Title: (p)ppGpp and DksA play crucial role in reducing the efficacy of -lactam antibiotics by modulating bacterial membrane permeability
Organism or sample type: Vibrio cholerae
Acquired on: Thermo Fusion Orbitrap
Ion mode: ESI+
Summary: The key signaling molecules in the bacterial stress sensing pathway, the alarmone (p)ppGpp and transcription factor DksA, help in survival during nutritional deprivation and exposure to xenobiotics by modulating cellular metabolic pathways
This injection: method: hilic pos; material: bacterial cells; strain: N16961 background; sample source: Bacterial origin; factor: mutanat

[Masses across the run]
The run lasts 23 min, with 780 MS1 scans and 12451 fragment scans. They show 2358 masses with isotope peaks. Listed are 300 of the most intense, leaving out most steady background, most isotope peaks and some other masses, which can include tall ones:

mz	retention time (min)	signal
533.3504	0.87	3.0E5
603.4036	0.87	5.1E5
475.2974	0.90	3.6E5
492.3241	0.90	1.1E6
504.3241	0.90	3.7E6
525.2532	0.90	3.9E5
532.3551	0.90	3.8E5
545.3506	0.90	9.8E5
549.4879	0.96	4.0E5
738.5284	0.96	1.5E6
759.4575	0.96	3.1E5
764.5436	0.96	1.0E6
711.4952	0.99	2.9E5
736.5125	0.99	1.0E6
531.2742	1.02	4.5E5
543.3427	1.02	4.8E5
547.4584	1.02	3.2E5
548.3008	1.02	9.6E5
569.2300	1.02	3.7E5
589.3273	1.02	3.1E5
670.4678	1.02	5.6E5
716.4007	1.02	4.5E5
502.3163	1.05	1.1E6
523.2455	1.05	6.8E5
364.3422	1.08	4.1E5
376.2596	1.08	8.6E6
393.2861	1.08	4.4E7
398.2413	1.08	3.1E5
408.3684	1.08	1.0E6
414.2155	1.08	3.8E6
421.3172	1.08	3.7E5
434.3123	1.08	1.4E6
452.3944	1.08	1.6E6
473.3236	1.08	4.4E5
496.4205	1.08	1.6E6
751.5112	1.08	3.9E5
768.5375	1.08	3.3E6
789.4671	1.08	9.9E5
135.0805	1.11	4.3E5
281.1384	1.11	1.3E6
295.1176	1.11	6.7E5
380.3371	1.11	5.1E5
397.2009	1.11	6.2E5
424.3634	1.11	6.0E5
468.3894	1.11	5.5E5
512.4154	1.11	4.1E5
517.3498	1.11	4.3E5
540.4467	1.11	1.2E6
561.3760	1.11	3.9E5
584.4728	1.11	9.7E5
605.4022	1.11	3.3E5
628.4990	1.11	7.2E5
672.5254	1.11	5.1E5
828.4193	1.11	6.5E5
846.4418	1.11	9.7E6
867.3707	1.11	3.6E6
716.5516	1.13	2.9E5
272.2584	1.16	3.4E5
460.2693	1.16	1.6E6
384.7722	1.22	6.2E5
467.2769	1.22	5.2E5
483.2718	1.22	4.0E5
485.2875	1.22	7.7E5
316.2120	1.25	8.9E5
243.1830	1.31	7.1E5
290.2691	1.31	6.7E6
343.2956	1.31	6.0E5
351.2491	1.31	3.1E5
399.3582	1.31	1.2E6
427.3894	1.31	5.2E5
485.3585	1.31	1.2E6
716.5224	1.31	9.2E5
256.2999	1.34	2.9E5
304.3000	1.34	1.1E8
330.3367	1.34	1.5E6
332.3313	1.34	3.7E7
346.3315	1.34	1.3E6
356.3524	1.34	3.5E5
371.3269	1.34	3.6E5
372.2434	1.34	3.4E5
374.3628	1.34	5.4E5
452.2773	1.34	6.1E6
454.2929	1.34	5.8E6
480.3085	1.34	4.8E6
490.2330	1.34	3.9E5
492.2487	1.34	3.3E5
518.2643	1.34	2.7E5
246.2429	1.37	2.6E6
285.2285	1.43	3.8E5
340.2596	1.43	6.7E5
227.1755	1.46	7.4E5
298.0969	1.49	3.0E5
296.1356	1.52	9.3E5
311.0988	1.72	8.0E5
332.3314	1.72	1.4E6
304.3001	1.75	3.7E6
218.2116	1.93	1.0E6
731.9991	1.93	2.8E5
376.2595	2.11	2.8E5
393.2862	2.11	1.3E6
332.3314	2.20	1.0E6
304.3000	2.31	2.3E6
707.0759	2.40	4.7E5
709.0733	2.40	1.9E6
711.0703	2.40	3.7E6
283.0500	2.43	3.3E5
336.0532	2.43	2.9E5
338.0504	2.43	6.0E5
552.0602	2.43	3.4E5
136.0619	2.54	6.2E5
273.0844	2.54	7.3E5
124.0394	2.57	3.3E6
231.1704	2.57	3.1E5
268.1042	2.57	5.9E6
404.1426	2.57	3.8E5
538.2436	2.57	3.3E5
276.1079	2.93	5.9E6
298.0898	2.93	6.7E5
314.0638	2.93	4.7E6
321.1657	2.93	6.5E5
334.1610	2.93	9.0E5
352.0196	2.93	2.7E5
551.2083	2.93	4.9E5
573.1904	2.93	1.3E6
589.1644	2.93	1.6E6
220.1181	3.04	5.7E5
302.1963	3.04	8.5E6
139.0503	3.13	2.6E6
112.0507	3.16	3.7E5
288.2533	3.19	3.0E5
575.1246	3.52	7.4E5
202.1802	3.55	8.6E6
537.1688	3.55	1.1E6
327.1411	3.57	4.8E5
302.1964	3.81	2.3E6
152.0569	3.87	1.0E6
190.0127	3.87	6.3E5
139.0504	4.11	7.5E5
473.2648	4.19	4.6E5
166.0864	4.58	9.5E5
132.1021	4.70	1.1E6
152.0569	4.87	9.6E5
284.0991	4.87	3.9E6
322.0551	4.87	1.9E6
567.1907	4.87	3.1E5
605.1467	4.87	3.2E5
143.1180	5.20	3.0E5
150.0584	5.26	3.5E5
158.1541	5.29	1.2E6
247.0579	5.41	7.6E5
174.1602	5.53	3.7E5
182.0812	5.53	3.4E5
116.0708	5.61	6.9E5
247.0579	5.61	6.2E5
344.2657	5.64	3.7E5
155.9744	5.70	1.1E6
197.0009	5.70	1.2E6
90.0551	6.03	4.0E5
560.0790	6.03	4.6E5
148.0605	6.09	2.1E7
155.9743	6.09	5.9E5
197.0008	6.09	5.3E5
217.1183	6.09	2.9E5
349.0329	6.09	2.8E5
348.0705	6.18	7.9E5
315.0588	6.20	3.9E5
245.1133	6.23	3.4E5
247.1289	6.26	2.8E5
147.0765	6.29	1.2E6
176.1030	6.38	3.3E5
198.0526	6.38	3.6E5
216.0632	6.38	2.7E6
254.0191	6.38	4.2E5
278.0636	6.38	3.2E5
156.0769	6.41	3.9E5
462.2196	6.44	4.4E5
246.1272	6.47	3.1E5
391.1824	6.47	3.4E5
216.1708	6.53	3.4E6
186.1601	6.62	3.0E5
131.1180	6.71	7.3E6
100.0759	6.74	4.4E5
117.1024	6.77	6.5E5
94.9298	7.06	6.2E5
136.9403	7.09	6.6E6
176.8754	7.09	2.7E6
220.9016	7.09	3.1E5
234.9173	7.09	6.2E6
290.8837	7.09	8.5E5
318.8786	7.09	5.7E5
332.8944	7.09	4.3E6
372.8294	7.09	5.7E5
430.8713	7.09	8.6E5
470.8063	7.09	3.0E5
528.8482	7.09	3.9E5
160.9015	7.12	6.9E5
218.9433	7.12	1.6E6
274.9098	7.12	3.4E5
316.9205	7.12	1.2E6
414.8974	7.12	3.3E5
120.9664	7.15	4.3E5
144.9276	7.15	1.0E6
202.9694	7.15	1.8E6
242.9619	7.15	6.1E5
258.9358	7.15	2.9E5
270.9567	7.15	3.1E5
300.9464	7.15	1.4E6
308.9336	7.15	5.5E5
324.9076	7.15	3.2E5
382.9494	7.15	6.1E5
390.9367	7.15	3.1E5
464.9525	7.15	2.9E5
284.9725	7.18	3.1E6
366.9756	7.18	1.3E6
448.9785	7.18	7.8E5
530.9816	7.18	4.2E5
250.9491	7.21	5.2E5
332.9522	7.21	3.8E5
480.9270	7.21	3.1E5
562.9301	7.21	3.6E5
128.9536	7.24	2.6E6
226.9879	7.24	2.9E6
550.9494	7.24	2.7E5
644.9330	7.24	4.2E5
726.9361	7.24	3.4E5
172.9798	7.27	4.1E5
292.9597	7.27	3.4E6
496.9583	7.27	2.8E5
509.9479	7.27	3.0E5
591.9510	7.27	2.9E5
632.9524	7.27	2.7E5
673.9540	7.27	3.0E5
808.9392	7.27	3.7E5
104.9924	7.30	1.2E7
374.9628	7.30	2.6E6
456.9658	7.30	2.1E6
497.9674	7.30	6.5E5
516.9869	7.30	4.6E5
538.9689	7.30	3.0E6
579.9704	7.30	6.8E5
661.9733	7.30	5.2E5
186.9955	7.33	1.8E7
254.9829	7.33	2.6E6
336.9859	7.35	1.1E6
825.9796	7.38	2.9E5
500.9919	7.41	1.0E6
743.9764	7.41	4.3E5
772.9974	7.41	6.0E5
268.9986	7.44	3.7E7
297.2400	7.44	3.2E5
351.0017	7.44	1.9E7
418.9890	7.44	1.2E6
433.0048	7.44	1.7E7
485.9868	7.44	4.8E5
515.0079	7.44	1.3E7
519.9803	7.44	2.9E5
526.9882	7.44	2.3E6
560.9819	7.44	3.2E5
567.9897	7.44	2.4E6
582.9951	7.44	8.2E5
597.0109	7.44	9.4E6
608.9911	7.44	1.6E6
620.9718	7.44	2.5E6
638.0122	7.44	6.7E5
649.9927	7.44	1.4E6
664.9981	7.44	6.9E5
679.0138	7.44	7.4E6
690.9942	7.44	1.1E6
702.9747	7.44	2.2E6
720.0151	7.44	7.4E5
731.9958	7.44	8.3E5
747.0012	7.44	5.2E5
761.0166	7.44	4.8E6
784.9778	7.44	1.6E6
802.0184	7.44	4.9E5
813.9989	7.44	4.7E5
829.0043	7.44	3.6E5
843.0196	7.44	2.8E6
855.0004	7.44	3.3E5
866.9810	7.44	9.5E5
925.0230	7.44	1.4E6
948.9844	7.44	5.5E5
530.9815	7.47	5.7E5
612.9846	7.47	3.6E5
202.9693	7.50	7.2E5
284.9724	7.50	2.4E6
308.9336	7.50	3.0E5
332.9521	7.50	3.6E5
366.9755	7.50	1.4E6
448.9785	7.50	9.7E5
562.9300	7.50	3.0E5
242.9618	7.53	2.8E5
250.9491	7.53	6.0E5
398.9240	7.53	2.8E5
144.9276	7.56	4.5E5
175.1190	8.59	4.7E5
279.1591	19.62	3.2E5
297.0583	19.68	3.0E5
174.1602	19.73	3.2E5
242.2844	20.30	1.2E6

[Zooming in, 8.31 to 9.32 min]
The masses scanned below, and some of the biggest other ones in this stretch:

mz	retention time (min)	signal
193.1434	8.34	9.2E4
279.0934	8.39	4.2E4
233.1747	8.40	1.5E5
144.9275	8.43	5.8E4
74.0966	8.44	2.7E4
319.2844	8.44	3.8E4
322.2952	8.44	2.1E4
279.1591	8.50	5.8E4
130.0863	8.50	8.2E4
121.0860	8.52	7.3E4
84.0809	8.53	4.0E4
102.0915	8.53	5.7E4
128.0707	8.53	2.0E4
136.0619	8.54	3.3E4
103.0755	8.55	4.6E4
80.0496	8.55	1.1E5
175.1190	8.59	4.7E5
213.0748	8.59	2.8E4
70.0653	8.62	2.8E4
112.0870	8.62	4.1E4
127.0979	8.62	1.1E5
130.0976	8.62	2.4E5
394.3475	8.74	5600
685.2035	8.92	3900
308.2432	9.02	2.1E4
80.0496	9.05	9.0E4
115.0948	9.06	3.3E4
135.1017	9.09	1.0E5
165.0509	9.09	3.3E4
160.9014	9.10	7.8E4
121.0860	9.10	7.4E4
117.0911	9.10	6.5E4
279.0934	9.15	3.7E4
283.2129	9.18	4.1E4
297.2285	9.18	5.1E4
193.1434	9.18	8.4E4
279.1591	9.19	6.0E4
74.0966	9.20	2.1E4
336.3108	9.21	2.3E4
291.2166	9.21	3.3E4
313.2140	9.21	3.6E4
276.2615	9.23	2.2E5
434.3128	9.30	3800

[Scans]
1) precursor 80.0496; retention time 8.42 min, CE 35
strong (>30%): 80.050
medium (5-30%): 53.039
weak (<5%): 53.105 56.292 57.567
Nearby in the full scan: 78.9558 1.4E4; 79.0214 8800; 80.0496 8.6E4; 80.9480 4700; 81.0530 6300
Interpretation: Composition C5H6N+; not identified further. This scan alone may not settle the call.
Peaks:
53.039: C4H5+
80.050: precursor

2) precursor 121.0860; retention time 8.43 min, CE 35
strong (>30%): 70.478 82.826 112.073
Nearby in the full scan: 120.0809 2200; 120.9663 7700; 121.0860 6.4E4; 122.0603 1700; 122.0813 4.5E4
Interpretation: Best ion formula, uncertain: C5H13O3+. This scan alone may not settle the call. Some main peaks are unassigned, so the spectrum may be mixed.

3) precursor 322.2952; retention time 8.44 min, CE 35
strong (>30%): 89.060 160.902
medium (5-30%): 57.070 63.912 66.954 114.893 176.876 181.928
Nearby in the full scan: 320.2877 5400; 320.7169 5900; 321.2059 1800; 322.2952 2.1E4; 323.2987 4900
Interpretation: Formula: undetermined. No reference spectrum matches.

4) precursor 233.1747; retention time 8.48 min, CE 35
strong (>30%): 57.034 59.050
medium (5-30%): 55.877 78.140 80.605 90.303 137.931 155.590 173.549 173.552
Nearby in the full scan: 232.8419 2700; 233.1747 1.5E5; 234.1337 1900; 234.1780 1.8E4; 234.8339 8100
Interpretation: Composition C12H25O4+; not identified further.
Peaks:
57.034: C3H5O+
59.050: C3H7O+
Possible structures (probability):
Tetrapropylene glycol, CC(O)COC(C)COC(C)COC(C)CO as [M+H-H2O]+: 0.05
3-[3-(3-prop-2-enoxypropoxy)propoxy]propan-1-ol, C=CCOCCCOCCCOCCCO as [M+H]+: 0.04
CC=COC(C)COCC(C)OCC(C)O as [M+H]+ (in silico): 0.04
other: 0.87

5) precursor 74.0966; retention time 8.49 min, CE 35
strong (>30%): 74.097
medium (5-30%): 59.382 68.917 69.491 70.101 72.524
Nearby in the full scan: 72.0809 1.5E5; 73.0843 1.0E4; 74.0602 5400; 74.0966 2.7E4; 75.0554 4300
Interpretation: Composition C4H12N+; not identified further. This scan alone may not settle the call.

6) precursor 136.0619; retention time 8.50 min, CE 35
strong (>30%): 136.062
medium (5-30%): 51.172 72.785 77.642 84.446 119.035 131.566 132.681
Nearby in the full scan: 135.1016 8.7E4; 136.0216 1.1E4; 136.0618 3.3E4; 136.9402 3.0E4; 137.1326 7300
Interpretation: Composition C5H6N5+; not identified further. This scan alone may not settle the call.

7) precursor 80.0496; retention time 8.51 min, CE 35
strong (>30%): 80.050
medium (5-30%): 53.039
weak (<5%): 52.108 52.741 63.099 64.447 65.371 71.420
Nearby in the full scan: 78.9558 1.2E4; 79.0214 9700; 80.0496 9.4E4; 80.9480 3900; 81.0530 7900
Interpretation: Composition C5H6N+; not identified further. This scan alone may not settle the call.

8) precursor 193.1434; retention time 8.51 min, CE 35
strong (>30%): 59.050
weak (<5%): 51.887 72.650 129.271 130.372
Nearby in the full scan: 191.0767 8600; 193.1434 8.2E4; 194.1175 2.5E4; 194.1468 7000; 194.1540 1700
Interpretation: Composition C9H21O4+; not identified further.
Peaks:
59.050: C3H7O+

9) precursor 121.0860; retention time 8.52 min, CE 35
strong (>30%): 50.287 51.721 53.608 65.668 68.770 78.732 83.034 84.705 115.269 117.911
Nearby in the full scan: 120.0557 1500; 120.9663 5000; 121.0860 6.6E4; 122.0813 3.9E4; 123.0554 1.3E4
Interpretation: Best ion formula, uncertain: C5H13O3+. This scan alone may not settle the call. Some main peaks are unassigned, so the spectrum may be mixed.

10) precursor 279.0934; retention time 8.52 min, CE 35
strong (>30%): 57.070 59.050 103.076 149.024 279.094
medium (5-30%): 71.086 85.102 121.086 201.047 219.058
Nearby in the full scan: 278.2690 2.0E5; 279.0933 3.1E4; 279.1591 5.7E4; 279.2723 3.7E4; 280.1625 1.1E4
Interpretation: Best ion formula, uncertain: C18H16OP+. The spectrum may be mixed.

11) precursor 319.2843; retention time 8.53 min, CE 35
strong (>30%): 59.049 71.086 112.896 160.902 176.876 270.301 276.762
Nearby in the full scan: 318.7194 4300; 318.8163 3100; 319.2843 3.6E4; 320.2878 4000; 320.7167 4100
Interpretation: Best ion formula, uncertain: C18H39O4+. Another ion of the same compound would help confirm this. Some main peaks are unassigned, so the spectrum may be mixed.

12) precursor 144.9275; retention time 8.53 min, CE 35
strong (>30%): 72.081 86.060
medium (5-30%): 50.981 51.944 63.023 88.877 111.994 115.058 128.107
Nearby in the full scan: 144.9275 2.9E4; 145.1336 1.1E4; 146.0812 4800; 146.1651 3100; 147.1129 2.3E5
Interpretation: Formula: undetermined. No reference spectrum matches.

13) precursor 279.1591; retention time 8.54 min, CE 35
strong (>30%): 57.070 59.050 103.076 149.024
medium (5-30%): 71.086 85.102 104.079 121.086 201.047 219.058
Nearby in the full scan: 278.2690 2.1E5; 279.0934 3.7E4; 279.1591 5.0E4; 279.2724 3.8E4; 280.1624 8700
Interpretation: Ion C16H23O4+, likely [M+H]+ of C16H22O4; structure open. Class: Benzene and substituted derivatives. The spectrum may be mixed.
Peaks:
57.070: C4H9+
59.050: C3H7O+
71.086: C5H11+
85.102: C6H13+
103.076: C5H11O2+
121.086: C5H13O3+
149.024: C8H5O3+
Possible structures for C16H22O4 [M+H]+ (probability):
Octyl hydrogen phthalate, CCCCCCCCOC(=O)c1ccccc1C(=O)O: 0.21
Diisobutyl phthalate, CC(C)COC(=O)c1ccccc1C(=O)OCC(C)C: 0.08
Dibutyl phthalate, CCCCOC(=O)c1ccccc1C(=O)OCCCC: 0.06
other: 0.65

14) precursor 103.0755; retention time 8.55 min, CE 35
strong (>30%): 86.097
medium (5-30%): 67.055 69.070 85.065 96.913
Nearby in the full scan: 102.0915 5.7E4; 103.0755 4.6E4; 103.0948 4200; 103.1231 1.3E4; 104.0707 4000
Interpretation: Losses from the precursor: H2O to 85.065, 2 H2O to 67.055. Formula: undetermined. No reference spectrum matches.

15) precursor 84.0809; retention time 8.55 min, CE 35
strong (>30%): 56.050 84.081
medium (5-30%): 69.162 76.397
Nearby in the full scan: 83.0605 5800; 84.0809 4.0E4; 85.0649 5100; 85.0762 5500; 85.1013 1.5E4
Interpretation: Composition C5H10N+; not identified further. This scan alone may not settle the call.
Peaks:
56.050: C3H6N+
84.081: precursor
Possible structures for C5H9N [M+H]+ (probability):
Pentanenitrile, CCCCC#N: 0.14
2-Methylbutyronitrile, CCC(C)C#N: 0.05
other: 0.81

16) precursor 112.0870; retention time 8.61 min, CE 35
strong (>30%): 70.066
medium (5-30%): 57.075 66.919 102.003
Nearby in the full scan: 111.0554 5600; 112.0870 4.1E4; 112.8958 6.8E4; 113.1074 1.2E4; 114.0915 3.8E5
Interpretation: Composition C5H10N3+; not identified further.
Peaks:
70.066: C4H8N+

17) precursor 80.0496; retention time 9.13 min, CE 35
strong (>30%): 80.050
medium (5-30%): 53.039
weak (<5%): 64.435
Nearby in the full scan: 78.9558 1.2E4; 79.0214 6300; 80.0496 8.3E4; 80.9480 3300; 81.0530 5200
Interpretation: Composition C5H6N+; not identified further. This scan alone may not settle the call.
Peaks:
53.039: C4H5+
80.050: precursor

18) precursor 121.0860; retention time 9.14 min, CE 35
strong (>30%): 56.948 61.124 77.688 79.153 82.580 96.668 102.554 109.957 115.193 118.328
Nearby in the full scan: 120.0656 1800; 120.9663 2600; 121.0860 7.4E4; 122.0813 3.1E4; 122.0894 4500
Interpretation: Best ion formula, uncertain: C5H13O3+. This scan alone may not settle the call. Some main peaks are unassigned, so the spectrum may be mixed.

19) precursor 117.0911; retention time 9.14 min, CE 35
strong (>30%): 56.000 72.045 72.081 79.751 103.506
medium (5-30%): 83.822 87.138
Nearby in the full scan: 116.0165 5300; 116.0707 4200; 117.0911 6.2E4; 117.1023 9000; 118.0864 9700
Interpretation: Ion C6H13O2+, likely [M+H]+ of C6H12O2; structure open. Some main peaks are unassigned, so the spectrum may be mixed.

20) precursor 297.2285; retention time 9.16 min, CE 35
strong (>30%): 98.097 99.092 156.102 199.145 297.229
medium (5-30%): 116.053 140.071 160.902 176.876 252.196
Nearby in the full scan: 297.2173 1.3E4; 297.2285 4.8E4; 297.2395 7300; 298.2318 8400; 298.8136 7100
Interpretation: Formula candidates: C15H29N4O2+ 0.39. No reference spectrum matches.

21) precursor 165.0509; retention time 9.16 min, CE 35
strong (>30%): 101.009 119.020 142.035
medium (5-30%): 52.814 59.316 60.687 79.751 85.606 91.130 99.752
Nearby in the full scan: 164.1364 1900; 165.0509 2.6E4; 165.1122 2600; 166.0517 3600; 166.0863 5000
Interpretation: Likely magnesium adduct ion: MgC6H9N2O2+.

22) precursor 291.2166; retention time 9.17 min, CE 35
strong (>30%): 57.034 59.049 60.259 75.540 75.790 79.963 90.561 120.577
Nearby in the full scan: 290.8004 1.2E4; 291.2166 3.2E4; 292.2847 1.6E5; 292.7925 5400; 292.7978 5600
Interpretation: Composition C15H31O5+; not identified further. Some main peaks are unassigned, so the spectrum may be mixed.

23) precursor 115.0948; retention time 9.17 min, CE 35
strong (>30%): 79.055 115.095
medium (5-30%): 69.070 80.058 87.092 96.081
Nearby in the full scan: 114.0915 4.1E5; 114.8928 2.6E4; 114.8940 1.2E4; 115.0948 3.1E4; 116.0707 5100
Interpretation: [M+H]+ of C6H11NO; best candidate, uncertain: Caprolactam, OC1=NCCCCC1. The selected precursor is its M+1 isotope peak. The spectrum may be mixed.

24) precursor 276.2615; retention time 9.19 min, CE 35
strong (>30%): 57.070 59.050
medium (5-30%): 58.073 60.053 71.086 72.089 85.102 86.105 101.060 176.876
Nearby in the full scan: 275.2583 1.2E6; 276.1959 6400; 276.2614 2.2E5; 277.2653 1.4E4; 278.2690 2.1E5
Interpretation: Ion C16H35O3+, likely [M+H]+ of C16H34O3; structure open. The selected precursor is its M+1 isotope peak.

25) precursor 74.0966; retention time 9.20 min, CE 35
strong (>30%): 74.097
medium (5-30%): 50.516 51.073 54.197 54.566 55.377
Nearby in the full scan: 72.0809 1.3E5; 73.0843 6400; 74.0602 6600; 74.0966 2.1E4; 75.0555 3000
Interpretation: Best ion formula, uncertain: C4H12N+. This scan alone may not settle the call.

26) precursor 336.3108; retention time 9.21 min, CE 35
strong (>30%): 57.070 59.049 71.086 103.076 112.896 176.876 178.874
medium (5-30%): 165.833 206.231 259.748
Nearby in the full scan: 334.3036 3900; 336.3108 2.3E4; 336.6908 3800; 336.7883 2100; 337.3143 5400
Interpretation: Best ion formula, uncertain: C18H42NO4+. This scan alone may not settle the call. Some main peaks are unassigned, so the spectrum may be mixed.

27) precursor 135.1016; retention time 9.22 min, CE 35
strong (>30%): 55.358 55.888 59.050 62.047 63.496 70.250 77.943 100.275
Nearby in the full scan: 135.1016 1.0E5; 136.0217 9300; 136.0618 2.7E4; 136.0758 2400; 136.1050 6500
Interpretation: Ion C6H15O3+, likely [M+H]+ of C6H14O3; structure open. Some main peaks are unassigned, so the spectrum may be mixed.

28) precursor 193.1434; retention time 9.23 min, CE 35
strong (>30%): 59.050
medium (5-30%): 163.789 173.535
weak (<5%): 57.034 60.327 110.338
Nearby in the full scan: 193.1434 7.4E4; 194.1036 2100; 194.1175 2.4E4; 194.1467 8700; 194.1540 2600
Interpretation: Ion C9H21O4+, likely [M+H]+ of C9H20O4; structure open.
Peaks:
57.034: C3H5O+
59.050: C3H7O+

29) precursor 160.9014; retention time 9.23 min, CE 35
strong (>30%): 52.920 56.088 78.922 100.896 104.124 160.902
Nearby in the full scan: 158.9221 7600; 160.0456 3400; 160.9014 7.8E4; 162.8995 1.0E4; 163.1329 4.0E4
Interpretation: Likely inorganic or metal-containing ion.

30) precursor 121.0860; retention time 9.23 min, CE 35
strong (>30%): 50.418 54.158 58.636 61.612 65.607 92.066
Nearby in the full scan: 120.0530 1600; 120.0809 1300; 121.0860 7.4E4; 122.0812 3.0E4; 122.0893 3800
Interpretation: Best ion formula, uncertain: C5H13O3+. This scan alone may not settle the call. Some main peaks are unassigned, so the spectrum may be mixed.

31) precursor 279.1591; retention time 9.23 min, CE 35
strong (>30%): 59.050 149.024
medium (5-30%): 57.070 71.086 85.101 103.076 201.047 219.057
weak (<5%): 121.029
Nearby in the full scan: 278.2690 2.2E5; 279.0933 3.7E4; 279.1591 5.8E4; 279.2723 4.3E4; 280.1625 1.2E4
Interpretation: Ion C16H23O4+, likely [M+H]+ of C16H22O4; structure open. Class: Benzene and substituted derivatives. The spectrum may be mixed.
Peaks:
57.070: C4H9+
59.050: C3H7O+
71.086: C5H11+
85.101: C6H13+
103.076: C5H11O2+
121.029: C7H5O2+
149.024: C8H5O3+
Possible structures for C16H22O4 [M+H]+ (probability):
Dibutyl phthalate, CCCCOC(=O)c1ccccc1C(=O)OCCCC: 0.25
Octyl hydrogen phthalate, CCCCCCCCOC(=O)c1ccccc1C(=O)O: 0.09
Diisobutyl phthalate, CC(C)COC(=O)c1ccccc1C(=O)OCC(C)C: 0.08
other: 0.58

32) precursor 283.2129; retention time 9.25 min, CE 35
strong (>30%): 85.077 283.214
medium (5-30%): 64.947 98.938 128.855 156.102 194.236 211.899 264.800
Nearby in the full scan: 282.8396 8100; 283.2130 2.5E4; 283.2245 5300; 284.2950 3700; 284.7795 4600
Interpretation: Formula candidates: C14H27N4O2+ 0.20. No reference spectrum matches.

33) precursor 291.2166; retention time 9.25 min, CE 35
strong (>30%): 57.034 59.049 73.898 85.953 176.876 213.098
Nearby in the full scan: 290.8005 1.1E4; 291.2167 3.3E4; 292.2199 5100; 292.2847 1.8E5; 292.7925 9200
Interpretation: Composition C15H31O5+; not identified further. This scan alone may not settle the call. Some main peaks are unassigned, so the spectrum may be mixed.

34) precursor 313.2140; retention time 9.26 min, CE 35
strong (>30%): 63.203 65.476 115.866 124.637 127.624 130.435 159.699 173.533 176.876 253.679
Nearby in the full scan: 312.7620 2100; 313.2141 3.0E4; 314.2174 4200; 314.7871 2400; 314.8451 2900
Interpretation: Composition C16H34KO3+; not identified further. Another ion of the same compound would help confirm this. Some main peaks are unassigned, so the spectrum may be mixed.

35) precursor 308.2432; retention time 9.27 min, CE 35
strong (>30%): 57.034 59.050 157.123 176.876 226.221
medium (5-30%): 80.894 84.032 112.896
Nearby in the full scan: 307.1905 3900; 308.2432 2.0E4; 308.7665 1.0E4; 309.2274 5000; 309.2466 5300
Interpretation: Best ion formula, uncertain: C15H34NO5+. Some main peaks are unassigned, so the spectrum may be mixed.

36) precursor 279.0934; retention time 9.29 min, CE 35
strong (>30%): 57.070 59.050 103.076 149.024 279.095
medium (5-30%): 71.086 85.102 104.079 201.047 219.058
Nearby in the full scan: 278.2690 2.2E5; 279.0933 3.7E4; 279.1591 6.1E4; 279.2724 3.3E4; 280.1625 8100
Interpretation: Best ion formula, uncertain: C18H16OP+. The spectrum may be mixed.

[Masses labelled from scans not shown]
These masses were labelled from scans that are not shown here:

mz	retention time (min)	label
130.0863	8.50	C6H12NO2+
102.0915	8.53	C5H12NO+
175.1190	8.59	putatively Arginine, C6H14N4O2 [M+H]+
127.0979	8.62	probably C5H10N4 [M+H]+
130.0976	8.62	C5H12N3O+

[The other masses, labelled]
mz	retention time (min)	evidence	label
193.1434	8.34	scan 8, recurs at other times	C9H21O4+ (perhaps background, or a peak's tail)
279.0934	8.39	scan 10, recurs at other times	tentatively C18H16OP+ (the spectrum may be mixed) (perhaps background, or a peak's tail)
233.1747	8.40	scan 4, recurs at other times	C12H25O4+ (perhaps background, or a peak's tail)
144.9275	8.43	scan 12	unknown
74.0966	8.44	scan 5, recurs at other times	probably C4H12N+ (perhaps background, or a peak's tail)
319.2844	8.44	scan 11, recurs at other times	tentatively C18H39O4+ (the spectrum may be mixed) (perhaps background, or a peak's tail)
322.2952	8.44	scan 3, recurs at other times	unknown (perhaps background, or a peak's tail)
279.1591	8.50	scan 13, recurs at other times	probably C16H22O4 [M+H]+ (the spectrum may be mixed) (perhaps background, or a peak's tail)
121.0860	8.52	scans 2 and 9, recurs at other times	tentatively C5H13O3+ (the spectrum may be mixed) (perhaps background, or a peak's tail)
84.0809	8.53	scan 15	probably C5H10N+
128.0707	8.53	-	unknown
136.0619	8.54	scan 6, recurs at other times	probably C5H6N5+ (perhaps background, or a peak's tail)
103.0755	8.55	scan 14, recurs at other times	unknown (perhaps background, or a peak's tail)
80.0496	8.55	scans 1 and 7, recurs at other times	probably C5H6N+ (perhaps background, or a peak's tail)
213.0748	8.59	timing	probably [M+K]+ of the molecule that gives 175.1190 (putatively Arginine)
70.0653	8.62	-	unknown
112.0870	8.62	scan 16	C5H10N3+
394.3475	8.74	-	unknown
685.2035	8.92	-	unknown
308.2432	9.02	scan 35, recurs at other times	tentatively C15H34NO5+ (the spectrum may be mixed) (perhaps background, or a peak's tail)
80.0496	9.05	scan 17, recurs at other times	probably C5H6N+ (perhaps background, or a peak's tail)
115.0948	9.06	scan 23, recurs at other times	perhaps an isotope peak of C6H12NO+ (perhaps background, or a peak's tail)
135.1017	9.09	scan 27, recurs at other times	probably C6H14O3 [M+H]+ (the spectrum may be mixed) (perhaps background, or a peak's tail)
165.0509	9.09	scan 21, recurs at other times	probably a magnesium adduct ion (perhaps background, or a peak's tail)
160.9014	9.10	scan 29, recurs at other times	probably an inorganic or metal-containing ion (perhaps background, or a peak's tail)
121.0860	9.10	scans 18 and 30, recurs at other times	tentatively C5H13O3+ (the spectrum may be mixed) (perhaps background, or a peak's tail)
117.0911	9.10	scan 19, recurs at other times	probably C6H12O2 [M+H]+ (the spectrum may be mixed) (perhaps background, or a peak's tail)
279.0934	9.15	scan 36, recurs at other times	tentatively C18H16OP+ (the spectrum may be mixed) (perhaps background, or a peak's tail)
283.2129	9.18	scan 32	unknown
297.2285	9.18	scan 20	unknown
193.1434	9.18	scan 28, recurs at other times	probably C9H20O4 [M+H]+ (perhaps background, or a peak's tail)
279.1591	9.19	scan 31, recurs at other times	probably C16H22O4 [M+H]+ (the spectrum may be mixed) (perhaps background, or a peak's tail)
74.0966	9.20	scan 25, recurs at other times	tentatively C4H12N+ (perhaps background, or a peak's tail)
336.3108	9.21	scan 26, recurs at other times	tentatively C18H42NO4+ (the spectrum may be mixed) (perhaps background, or a peak's tail)
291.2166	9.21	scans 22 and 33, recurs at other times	probably C15H31O5+ (the spectrum may be mixed) (perhaps background, or a peak's tail)
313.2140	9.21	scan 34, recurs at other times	probably C16H34KO3+ (the spectrum may be mixed) (perhaps background, or a peak's tail)
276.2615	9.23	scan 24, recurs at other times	perhaps an isotope peak of C16H35O3+ (perhaps background, or a peak's tail)
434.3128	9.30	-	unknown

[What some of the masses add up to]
- At 8.59 min, 2 masses probably come from one molecule, putatively Arginine (C6H14N4O2): 175.1190 [M+H]+ and 213.0748 [M+K]+.